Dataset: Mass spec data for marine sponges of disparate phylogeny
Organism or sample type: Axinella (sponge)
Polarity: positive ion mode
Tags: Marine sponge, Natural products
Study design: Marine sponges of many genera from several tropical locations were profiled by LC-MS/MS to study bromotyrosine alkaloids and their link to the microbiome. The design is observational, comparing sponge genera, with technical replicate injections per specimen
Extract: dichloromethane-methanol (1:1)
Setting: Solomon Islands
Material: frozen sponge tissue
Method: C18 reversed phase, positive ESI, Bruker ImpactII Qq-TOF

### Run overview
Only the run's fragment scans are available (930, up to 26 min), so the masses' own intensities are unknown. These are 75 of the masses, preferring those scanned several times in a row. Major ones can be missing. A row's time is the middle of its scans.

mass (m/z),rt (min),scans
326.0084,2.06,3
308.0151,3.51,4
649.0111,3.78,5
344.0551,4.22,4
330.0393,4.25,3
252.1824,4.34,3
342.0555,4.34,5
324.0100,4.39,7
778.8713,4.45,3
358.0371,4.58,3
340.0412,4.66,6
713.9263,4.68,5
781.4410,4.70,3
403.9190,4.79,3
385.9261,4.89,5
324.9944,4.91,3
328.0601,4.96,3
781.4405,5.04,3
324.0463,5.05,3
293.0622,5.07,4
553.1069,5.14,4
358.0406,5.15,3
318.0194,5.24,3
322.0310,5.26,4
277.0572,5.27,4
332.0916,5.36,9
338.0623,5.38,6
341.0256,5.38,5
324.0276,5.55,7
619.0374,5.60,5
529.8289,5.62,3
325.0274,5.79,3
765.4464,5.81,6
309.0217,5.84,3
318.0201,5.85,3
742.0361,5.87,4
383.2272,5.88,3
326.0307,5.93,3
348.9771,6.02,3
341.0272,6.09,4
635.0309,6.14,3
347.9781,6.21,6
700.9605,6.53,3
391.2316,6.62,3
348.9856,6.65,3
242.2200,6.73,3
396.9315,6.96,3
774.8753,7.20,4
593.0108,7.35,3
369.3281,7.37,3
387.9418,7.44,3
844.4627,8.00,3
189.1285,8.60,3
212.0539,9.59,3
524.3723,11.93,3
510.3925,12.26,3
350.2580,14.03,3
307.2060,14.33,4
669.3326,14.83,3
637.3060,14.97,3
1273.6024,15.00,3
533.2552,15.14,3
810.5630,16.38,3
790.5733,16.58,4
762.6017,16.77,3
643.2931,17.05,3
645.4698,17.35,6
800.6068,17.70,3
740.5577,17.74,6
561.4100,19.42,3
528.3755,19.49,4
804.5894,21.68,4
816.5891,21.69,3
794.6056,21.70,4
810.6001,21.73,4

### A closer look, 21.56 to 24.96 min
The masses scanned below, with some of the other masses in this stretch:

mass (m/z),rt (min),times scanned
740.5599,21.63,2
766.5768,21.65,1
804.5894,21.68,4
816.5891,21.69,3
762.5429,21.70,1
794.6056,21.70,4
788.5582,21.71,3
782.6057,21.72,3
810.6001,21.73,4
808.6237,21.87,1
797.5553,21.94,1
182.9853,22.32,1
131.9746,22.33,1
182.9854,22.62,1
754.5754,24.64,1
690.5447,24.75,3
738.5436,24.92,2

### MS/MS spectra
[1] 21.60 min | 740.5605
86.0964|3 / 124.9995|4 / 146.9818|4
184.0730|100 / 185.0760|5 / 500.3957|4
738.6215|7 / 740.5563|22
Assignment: Likely the lipid PC O-34:4 (C42H78NO7P, [M+H]+). Confidence 0.87.
Annotated peaks: 184.0730 = C5H15NO4P+; 740.5563 = precursor

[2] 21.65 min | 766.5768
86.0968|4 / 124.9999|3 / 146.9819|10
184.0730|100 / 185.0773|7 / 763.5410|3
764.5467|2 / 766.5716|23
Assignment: The ion is C44H81NO7P+. Confidence 1.00. Likely class: Glycerophospholipids.
Annotated peaks: 86.0968 = C5H12N+; 184.0730 = C5H15NO4P+; 766.5716 = precursor

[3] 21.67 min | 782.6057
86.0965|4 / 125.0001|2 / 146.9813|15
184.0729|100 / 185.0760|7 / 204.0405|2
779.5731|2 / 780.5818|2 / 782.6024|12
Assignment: Tentative composition C45H85NO7P+. Confidence 0.85.
Annotated peaks: 86.0965 = C5H12N+; 184.0729 = C5H15NO4P+; 782.6024 = precursor

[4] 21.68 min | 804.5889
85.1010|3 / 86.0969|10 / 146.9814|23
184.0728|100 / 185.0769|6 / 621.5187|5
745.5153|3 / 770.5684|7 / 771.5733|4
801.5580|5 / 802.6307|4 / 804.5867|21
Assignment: Tentative composition C45H84NNaO7P+. Another ion of the same compound would help confirm this. Confidence 0.82.
Annotated peaks: 86.0969 = C5H12N+; 146.9814 = C2H5NaO4P+; 804.5867 = precursor

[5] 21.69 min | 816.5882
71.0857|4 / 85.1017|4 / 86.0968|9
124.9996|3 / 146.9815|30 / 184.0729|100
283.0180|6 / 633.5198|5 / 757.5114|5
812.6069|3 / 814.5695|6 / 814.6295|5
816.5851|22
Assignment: The ion is C46H84NNaO7P+. Confidence 0.95. Likely class: Glycerophospholipids. Another ion of the same compound would help confirm this.
Annotated peaks: 86.0968 = C5H12N+; 146.9815 = C2H5NaO4P+; 757.5114 = C43H75NaO7P+ (C3H9N lost); 816.5851 = precursor

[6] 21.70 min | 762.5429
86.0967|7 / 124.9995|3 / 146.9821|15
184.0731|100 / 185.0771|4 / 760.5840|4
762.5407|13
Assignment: Appears at about the same time as scan 1, and together they fit one molecule, C42H78NO7P, as [M+H]+ there and [M+Na]+ here. The ion is then C42H78NNaO7P+.
Annotated peaks: 86.0967 = C5H12N+; 146.9821 = C2H5NaO4P+; 762.5407 = precursor

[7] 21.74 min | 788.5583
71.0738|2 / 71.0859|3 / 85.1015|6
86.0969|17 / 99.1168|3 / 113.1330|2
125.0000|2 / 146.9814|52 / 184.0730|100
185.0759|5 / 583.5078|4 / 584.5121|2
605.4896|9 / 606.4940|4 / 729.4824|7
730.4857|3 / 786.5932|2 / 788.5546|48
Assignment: Tentative composition C44H80NNaO7P+. Confidence 0.89. Likely class: Glycerophospholipids.
Annotated peaks: 85.1015 = C6H13+; 86.0969 = C5H12N+; 146.9814 = C2H5NaO4P+; 729.4824 = C41H71NaO7P+ (C3H9N lost); 788.5546 = precursor

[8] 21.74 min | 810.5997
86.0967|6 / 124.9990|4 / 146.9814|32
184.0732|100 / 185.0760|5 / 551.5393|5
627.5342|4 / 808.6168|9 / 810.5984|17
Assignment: C46H85NO8P+; most likely C46H84NO8P as [M+H]+. No structure assigned. Confidence 0.90. Likely class: Glycerophospholipids.
Annotated peaks: 86.0967 = C5H12N+; 124.9990 = C2H6O4P+; 184.0732 = C5H15NO4P+; 551.5393 = C36H71O3+; 627.5342 = C41H71O4+ (C5H14NO4P lost); 810.5984 = precursor

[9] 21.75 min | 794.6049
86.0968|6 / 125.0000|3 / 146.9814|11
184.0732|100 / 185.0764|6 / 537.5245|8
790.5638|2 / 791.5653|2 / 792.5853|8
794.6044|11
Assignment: C46H85NO7P+; most likely C46H84NO7P as [M+H]+. No structure assigned. Confidence 0.94. Likely class: Glycerophospholipids.
Annotated peaks: 86.0968 = C5H12N+; 184.0732 = C5H15NO4P+; 537.5245 = C35H69O3+; 794.6044 = precursor

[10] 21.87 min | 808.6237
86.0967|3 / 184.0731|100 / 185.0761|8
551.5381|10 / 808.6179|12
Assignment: C47H87NO7P+; most likely C47H86NO7P as [M+H]+. No structure assigned. Confidence 0.81. Likely class: Glycerophospholipids.
Annotated peaks: 184.0731 = C5H15NO4P+; 551.5381 = C36H71O3+; 808.6179 = precursor

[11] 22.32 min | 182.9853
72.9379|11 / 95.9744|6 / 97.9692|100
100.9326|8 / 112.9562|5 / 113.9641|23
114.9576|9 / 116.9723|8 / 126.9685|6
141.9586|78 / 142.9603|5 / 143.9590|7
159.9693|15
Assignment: Likely inorganic or metal-containing ion. Confidence 0.80.

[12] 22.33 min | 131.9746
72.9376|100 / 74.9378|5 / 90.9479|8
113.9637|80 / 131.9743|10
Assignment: Likely inorganic or metal-containing ion. Confidence 0.80.

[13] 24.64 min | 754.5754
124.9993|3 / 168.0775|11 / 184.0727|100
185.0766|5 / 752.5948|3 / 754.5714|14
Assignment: Level 4: C43H81NO7P+.
Annotated peaks: 168.0775 = C5H15NO3P+; 184.0727 = C5H15NO4P+; 754.5714 = precursor

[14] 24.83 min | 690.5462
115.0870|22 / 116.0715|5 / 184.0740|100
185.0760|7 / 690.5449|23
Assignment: C38H77NO7P+; most likely C38H76NO7P as [M+H]+. No structure assigned. Confidence 0.82. Likely class: Glycerophospholipids.
Annotated peaks: 116.0715 = C5H10NO2+; 184.0740 = C5H15NO4P+; 690.5449 = precursor

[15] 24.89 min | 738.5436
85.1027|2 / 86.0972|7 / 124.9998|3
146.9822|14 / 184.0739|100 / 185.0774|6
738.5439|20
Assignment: C42H77NO7P+; most likely C42H76NO7P as [M+H]+. No structure assigned. Confidence 0.96. Likely class: Glycerophospholipids.
Annotated peaks: 86.0972 = C5H12N+; 184.0739 = C5H15NO4P+; 738.5439 = precursor

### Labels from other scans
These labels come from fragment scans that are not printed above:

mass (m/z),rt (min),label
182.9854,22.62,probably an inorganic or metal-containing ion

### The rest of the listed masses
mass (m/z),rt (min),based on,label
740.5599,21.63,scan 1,"likely PC O-34:4, C42H78NO7P [M+H]+"
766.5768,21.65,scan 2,C44H81NO7P+
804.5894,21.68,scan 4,tentatively C45H84NNaO7P+
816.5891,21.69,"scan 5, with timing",probably [M+Na]+ of the molecule that gives 794.6056 (C46H84NO7P)
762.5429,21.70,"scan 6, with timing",probably [M+Na]+ of the molecule that gives 740.5599 (likely PC O-34:4)
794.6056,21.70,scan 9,probably C46H84NO7P [M+H]+
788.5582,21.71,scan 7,tentatively C44H80NNaO7P+
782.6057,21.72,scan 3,tentatively C45H85NO7P+
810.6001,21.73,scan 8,probably C46H84NO8P [M+H]+
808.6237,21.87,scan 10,probably C47H86NO7P [M+H]+
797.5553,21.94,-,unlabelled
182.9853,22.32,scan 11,probably an inorganic or metal-containing ion
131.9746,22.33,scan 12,probably an inorganic or metal-containing ion
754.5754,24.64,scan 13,C43H81NO7P+
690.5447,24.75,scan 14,probably C38H76NO7P [M+H]+
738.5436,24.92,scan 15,probably C42H76NO7P [M+H]+

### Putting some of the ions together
- At 21.63 min, 2 masses probably come from one molecule, likely PC O-34:4 (C42H78NO7P): 740.5599 [M+H]+ and 762.5429 [M+Na]+.
- At 21.70 min, 2 masses probably come from one molecule, C46H84NO7P: 794.6056 [M+H]+ and 816.5891 [M+Na]+.